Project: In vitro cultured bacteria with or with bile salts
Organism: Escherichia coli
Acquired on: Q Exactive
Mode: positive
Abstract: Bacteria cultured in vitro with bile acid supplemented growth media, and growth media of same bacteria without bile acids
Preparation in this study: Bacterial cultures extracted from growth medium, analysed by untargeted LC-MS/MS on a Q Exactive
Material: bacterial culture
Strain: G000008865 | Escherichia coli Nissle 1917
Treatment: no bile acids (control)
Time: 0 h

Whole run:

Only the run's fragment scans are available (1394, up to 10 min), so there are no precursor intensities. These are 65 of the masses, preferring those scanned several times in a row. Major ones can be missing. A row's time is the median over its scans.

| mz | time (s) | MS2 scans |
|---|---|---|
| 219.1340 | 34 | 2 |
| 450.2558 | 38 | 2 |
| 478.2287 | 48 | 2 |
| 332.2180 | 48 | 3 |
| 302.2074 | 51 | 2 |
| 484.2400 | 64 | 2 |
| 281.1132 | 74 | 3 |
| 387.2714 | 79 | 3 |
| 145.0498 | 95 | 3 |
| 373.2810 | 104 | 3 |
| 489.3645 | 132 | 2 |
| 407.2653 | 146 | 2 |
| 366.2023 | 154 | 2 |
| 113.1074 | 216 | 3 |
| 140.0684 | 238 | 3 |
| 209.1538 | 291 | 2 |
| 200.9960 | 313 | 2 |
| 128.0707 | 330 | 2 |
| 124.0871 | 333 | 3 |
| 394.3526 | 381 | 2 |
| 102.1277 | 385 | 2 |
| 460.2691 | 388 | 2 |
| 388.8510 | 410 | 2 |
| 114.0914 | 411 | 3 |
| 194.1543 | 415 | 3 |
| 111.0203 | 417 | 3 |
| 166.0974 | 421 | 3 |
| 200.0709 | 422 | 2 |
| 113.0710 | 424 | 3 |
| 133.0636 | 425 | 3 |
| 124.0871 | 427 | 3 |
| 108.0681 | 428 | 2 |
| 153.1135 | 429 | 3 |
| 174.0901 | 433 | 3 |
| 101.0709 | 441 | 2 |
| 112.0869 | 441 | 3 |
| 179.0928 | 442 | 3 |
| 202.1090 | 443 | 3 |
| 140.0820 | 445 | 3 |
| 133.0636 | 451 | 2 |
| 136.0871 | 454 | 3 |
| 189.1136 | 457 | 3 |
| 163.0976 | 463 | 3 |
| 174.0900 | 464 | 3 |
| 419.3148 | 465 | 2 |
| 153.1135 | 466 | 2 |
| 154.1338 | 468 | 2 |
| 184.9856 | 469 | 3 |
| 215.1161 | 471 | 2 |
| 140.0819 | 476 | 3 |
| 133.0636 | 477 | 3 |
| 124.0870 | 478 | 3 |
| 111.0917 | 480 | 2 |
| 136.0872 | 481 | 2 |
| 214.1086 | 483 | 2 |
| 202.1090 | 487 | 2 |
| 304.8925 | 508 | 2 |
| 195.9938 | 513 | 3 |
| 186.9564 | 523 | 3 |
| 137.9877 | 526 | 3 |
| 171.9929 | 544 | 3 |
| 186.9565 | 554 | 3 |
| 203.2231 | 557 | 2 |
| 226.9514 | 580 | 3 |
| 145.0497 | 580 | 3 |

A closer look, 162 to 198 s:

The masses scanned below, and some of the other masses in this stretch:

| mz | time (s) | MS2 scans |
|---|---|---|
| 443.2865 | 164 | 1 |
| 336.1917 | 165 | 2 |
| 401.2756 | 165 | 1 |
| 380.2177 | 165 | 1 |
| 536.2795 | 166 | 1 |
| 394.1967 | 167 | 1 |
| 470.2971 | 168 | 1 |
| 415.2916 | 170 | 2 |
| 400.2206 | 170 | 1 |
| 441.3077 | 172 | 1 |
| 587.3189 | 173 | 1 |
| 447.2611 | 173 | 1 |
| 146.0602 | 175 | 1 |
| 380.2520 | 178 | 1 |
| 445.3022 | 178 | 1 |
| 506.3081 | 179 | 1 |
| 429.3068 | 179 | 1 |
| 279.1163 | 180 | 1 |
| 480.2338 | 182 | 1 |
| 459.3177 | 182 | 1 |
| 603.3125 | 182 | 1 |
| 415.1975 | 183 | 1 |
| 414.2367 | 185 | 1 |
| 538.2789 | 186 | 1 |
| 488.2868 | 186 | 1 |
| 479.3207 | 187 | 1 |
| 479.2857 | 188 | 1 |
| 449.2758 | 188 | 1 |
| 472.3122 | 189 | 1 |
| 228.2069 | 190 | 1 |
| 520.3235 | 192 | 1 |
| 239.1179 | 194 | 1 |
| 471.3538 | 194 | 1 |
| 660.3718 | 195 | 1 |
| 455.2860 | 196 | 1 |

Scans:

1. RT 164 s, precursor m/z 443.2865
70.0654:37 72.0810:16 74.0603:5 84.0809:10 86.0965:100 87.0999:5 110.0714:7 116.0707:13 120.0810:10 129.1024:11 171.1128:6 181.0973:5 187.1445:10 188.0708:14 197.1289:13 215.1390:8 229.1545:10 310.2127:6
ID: Likely formula C21H38N4O6 ([M+H]+, ion C21H39N4O6+). Confidence 0.98.
Peak assignments: 310.2127 C16H28N3O3+; 229.1545 C11H21N2O3+; 215.1390 C10H19N2O3+; 197.1289 C10H17N2O2+; 188.0708 C11H10NO2+; 187.1445 C9H19N2O2+; 181.0973 C9H13N2O2+; 171.1128 C8H15N2O2+; 129.1024 C6H13N2O+; 120.0810 C8H10N+; 116.0707 C5H10NO2+; 110.0714 C5H8N3+; 86.0965 C5H12N+; 84.0809 C5H10N+; 74.0603 C3H8NO+; 72.0810 C4H10N+; 70.0654 C4H8N+

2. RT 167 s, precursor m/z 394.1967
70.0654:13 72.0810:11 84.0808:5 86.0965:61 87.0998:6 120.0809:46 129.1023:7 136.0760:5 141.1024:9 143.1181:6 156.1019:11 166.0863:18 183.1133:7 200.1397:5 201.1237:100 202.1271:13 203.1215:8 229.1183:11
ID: Likely formula C19H27N3O6 ([M+H]+, ion C19H28N3O6+). Confidence 0.96. Likely class: Polypeptides.
Possible structures for C19H27N3O6 [M+H]+ (probability): Asp-Ile-Phe, CCC(C)C(NC(=O)C(N)CC(=O)O)C(=O)NC(Cc1ccccc1)C(=O)O: 0.52; Asp-Leu-Phe, CC(C)CC(NC(=O)C(N)CC(=O)O)C(=O)NC(Cc1ccccc1)C(=O)O: 0.07; none of these: 0.41
Peak assignments: 229.1183 C10H17N2O4+; 201.1237 C9H17N2O3+; 200.1397 C9H18N3O2+; 183.1133 C9H15N2O2+; 166.0863 C9H12NO2+; 156.1019 C8H14NO2+; 143.1181 C7H15N2O+; 141.1024 C7H13N2O+; 136.0760 C8H10NO+; 129.1023 C6H13N2O+; 120.0809 C8H10N+; 86.0965 C5H12N+; 84.0808 C5H10N+; 72.0810 C4H10N+; 70.0654 C4H8N+

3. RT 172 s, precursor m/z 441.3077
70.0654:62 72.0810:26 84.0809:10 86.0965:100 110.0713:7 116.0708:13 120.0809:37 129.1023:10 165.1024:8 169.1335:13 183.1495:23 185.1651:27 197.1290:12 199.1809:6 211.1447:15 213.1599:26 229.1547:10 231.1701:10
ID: Likely formula C22H40N4O5 ([M+H]+, ion C22H41N4O5+). Confidence 0.99.
Peak assignments: 231.1701 C11H23N2O3+; 229.1547 C11H21N2O3+; 213.1599 C11H21N2O2+; 211.1447 C11H19N2O2+; 199.1809 C11H23N2O+; 197.1290 C10H17N2O2+; 185.1651 C10H21N2O+; 183.1495 C10H19N2O+; 169.1335 C9H17N2O+; 165.1024 C9H13N2O+; 129.1023 C6H13N2O+; 120.0809 C8H10N+; 116.0708 C5H10NO2+; 110.0713 C5H8N3+; 86.0965 C5H12N+; 84.0809 C5H10N+; 72.0810 C4H10N+; 70.0654 C4H8N+

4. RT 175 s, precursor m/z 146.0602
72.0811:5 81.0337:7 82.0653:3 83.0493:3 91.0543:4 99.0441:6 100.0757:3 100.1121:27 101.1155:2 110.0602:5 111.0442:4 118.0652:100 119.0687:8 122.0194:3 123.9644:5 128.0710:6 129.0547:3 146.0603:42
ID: Composition C9H8NO+; not identified further. Confidence 1.00.
Peak assignments: 146.0603 precursor; 118.0652 C8H8N+ (CO lost); 81.0337 C5H5O+ (C4H3N lost)

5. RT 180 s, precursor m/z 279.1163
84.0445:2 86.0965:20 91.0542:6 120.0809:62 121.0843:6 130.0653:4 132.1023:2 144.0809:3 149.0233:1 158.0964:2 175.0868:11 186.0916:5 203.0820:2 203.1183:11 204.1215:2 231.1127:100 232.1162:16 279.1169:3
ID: Likely formula C14H18N2O2S ([M+H]+, ion C14H19N2O2S+). Confidence 0.95. Likely class: Carboxylic acids and derivatives.
Possible structures for C14H18N2O2S [M+H]+ (probability): 3-benzyl-6-(2-methylsulfanylethyl)piperazine-2,5-dione, CSCCC1NC(=O)C(Cc2ccccc2)NC1=O (in silico): 0.21; none of these: 0.79
Peak assignments: 279.1169 precursor; 231.1127 C13H15N2O2+ (CH4S lost); 203.1183 C12H15N2O+ (C2H4OS lost); 186.0916 C12H12NO+ (C2H7NOS lost); 175.0868 C10H11N2O+; 120.0809 C8H10N+; 91.0542 C7H7+; 86.0965 C5H12N+

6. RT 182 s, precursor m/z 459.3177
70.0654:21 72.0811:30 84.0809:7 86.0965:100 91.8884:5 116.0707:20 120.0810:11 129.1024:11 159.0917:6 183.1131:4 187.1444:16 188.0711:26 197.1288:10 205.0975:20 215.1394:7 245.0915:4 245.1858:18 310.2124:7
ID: Likely formula C22H42N4O6 ([M+H]+, ion C22H43N4O6+). Confidence 0.95.
Peak assignments: 310.2124 C16H28N3O3+; 245.1858 C12H25N2O3+; 245.0915 C13H13N2O3+; 215.1394 C10H19N2O3+; 205.0975 C11H13N2O2+; 197.1288 C10H17N2O2+; 188.0711 C11H10NO2+; 187.1444 C9H19N2O2+; 183.1131 C9H15N2O2+; 159.0917 C10H11N2+; 129.1024 C6H13N2O+; 120.0810 C8H10N+; 116.0707 C5H10NO2+; 86.0965 C5H12N+; 84.0809 C5H10N+; 72.0811 C4H10N+; 70.0654 C4H8N+

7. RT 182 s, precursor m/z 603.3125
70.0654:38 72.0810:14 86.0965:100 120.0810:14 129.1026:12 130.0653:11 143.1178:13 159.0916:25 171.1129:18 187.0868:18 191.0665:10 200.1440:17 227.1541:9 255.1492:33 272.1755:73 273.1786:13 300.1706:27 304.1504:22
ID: Likely formula C29H42N6O8 ([M+H]+, ion C29H43N6O8+). Confidence 0.94. Likely class: Polypeptides.
Peak assignments: 304.1504 C12H22N3O6+; 300.1706 C17H22N3O2+; 272.1755 C16H22N3O+; 255.1492 C16H19N2O+; 227.1541 C15H19N2+; 200.1440 C14H18N+; 191.0665 C6H11N2O5+; 187.0868 C11H11N2O+; 171.1129 C8H15N2O2+; 159.0916 C10H11N2+; 143.1178 C7H15N2O+; 130.0653 C9H8N+; 129.1026 C6H13N2O+; 120.0810 C8H10N+; 86.0965 C5H12N+; 72.0810 C4H10N+; 70.0654 C4H8N+

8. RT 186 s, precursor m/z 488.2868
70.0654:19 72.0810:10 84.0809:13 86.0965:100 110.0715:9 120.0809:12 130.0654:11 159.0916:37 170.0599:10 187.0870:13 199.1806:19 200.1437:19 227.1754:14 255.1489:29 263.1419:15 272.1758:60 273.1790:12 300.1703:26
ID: Likely formula C25H37N5O5 ([M+H]+, ion C25H38N5O5+). Confidence 0.97. Likely class: Polypeptides.
Peak assignments: 300.1703 C17H22N3O2+; 272.1758 C16H22N3O+; 263.1419 C17H17N3+•; 255.1489 C16H19N2O+; 227.1754 C12H23N2O2+; 200.1437 C14H18N+; 199.1806 C11H23N2O+; 187.0870 C11H11N2O+; 170.0599 C11H8NO+; 159.0916 C10H11N2+; 130.0654 C9H8N+; 120.0809 C8H10N+; 110.0715 C5H8N3+; 86.0965 C5H12N+; 84.0809 C5H10N+; 72.0810 C4H10N+; 70.0654 C4H8N+

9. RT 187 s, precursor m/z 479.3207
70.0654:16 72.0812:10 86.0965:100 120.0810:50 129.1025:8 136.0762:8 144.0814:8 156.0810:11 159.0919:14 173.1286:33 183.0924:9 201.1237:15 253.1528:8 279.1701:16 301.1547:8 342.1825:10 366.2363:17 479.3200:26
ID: Likely formula C23H44N4O5 ([M+Na]+, ion C23H44N4NaO5+). This ion alone may not settle the call. Confidence 0.93.
Peak assignments: 479.3200 precursor; 366.2363 C17H33N3NaO4+; 279.1701 C15H23N2O3+; 253.1528 C11H22N2NaO3+; 201.1237 C9H17N2O3+; 183.0924 C12H11N2+; 173.1286 C8H17N2O2+; 159.0919 C10H11N2+; 156.0810 C11H10N+; 144.0814 C10H10N+; 136.0762 C8H10NO+; 129.1025 C6H13N2O+; 120.0810 C8H10N+; 86.0965 C5H12N+; 72.0812 C4H10N+; 70.0654 C4H8N+

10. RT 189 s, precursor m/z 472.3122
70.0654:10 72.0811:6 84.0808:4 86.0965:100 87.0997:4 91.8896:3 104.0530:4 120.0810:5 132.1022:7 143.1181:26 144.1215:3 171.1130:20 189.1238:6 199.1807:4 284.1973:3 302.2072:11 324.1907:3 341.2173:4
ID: Likely formula C22H41N5O6 ([M+H]+, ion C22H42N5O6+). Confidence 0.97.
Possible structures for C22H41N5O6 [M+H]+ (probability): CC(C)CC(NC(=O)CNC(=O)C(CC(C)C)NC(=O)C(CC(C)C)NC(=O)CN)C(=O)O (in silico): 0.11; none of these: 0.89
Peak assignments: 302.2072 C14H28N3O4+; 189.1238 C8H17N2O3+; 171.1130 C8H15N2O2+; 143.1181 C7H15N2O+; 132.1022 C6H14NO2+; 120.0810 C8H10N+; 86.0965 C5H12N+; 84.0808 C5H10N+; 72.0811 C4H10N+; 70.0654 C4H8N+

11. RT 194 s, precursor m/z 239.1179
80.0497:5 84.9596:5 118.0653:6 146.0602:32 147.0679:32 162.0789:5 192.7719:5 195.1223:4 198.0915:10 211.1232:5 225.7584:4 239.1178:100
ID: Composition C15H15N2O+; not identified further. Confidence 1.00.
Peak assignments: 239.1178 precursor; 211.1232 C14H15N2+ (CO lost); 198.0915 C13H12NO+ (C2H3N lost); 162.0789 C9H10N2O+•; 147.0679 C9H9NO+•; 146.0602 C9H8NO+ (C6H7N lost); 118.0653 C8H8N+; 80.0497 C5H6N+

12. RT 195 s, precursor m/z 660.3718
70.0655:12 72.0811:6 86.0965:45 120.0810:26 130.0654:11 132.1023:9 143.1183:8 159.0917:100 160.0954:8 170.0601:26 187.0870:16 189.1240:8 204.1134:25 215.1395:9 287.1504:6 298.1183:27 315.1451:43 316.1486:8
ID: Likely formula C32H49N7O8 ([M+H]+, ion C32H50N7O8+). Confidence 0.94.
Peak assignments: 298.1183 C16H16N3O3+; 287.1504 C15H19N4O2+; 215.1395 C10H19N2O3+; 204.1134 C11H14N3O+; 189.1240 C8H17N2O3+; 187.0870 C11H11N2O+; 170.0601 C11H8NO+; 159.0917 C10H11N2+; 143.1183 C7H15N2O+; 132.1023 C6H14NO2+; 130.0654 C9H8N+; 120.0810 C8H10N+; 86.0965 C5H12N+; 72.0811 C4H10N+; 70.0655 C4H8N+

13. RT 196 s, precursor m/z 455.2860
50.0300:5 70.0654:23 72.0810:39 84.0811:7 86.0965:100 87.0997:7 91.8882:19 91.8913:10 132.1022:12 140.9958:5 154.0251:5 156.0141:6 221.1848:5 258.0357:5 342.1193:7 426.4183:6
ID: Composition C22H39N4O6+; not identified further. Confidence 0.99.
Peak assignments: 154.0251 C5H4N3O3+; 132.1022 C6H14NO2+; 86.0965 C5H12N+; 84.0811 C5H10N+; 72.0810 C4H10N+; 70.0654 C4H8N+

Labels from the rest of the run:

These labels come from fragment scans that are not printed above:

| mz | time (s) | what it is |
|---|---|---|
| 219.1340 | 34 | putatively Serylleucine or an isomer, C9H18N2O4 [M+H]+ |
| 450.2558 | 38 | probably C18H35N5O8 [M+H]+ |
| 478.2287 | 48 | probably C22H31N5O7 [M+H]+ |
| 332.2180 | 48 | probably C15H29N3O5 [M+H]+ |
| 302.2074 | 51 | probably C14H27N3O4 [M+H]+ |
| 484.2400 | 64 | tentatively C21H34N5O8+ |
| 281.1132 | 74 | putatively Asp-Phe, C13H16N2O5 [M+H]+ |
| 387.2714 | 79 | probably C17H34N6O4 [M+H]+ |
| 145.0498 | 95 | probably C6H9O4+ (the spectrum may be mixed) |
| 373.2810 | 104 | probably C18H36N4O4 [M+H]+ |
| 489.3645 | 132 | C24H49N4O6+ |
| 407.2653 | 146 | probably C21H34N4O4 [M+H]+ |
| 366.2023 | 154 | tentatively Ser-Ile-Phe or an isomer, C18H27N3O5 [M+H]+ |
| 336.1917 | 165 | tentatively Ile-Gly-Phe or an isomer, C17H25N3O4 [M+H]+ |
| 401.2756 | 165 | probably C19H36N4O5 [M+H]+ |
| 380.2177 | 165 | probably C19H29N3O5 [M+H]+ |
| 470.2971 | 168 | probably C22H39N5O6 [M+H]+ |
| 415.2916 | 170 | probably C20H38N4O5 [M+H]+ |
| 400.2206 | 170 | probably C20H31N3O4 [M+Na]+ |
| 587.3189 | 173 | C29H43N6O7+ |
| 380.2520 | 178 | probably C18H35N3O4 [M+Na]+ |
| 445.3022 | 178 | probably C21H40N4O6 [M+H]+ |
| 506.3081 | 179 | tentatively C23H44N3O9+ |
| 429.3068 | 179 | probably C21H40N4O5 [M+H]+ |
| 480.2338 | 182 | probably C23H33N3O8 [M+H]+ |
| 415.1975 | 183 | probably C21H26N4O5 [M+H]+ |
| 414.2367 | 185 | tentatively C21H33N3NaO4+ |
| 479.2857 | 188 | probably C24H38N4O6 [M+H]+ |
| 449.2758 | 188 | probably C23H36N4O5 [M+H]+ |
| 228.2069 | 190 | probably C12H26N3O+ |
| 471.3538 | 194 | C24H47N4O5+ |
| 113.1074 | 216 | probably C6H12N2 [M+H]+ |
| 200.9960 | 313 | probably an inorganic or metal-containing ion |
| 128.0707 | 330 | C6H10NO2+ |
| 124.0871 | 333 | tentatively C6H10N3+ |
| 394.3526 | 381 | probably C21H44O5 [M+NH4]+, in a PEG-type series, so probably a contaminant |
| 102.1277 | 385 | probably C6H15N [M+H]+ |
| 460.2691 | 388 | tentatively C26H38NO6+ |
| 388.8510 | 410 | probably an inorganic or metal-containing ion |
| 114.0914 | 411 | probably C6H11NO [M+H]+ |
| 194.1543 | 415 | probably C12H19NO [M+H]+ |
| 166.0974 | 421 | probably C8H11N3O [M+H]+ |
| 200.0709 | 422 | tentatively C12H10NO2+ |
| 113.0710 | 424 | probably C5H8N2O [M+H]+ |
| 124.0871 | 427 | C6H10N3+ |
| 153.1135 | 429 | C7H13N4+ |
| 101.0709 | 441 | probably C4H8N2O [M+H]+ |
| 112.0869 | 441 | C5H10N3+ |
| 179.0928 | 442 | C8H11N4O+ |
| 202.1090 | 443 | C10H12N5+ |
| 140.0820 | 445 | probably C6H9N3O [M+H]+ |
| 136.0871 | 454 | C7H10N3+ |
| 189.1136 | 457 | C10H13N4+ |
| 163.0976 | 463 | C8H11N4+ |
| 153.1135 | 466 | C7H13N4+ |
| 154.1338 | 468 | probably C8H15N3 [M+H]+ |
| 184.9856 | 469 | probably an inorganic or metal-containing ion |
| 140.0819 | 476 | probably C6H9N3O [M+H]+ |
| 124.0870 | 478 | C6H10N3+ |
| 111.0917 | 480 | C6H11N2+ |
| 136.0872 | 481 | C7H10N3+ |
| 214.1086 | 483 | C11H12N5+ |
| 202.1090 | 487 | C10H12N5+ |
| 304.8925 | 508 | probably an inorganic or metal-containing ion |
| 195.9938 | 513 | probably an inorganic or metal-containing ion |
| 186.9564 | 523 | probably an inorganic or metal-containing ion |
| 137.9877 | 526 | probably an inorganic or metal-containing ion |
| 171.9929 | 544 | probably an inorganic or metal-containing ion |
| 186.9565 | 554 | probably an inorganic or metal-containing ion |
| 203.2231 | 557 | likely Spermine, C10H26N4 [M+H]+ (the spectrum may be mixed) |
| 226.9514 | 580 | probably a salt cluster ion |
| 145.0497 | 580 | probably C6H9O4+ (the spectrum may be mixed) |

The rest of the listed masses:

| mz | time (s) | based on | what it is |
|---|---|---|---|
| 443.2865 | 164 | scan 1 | probably C21H38N4O6 [M+H]+ |
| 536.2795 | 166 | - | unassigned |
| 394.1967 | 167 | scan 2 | probably C19H27N3O6 [M+H]+ |
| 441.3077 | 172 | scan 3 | probably C22H40N4O5 [M+H]+ |
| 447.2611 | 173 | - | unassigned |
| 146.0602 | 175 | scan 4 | C9H8NO+ |
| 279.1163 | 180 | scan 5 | probably C14H18N2O2S [M+H]+ |
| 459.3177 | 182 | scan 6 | probably C22H42N4O6 [M+H]+ |
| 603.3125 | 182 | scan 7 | probably C29H42N6O8 [M+H]+ |
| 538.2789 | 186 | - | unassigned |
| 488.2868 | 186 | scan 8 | probably C25H37N5O5 [M+H]+ |
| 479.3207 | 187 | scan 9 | probably C23H44N4O5 [M+Na]+ |
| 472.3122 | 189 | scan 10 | probably C22H41N5O6 [M+H]+ |
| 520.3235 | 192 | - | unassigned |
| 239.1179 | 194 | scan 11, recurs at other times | C15H15N2O+ (perhaps background, or a peak's tail) |
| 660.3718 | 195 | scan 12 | probably C32H49N7O8 [M+H]+ |
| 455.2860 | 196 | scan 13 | C22H39N4O6+ |
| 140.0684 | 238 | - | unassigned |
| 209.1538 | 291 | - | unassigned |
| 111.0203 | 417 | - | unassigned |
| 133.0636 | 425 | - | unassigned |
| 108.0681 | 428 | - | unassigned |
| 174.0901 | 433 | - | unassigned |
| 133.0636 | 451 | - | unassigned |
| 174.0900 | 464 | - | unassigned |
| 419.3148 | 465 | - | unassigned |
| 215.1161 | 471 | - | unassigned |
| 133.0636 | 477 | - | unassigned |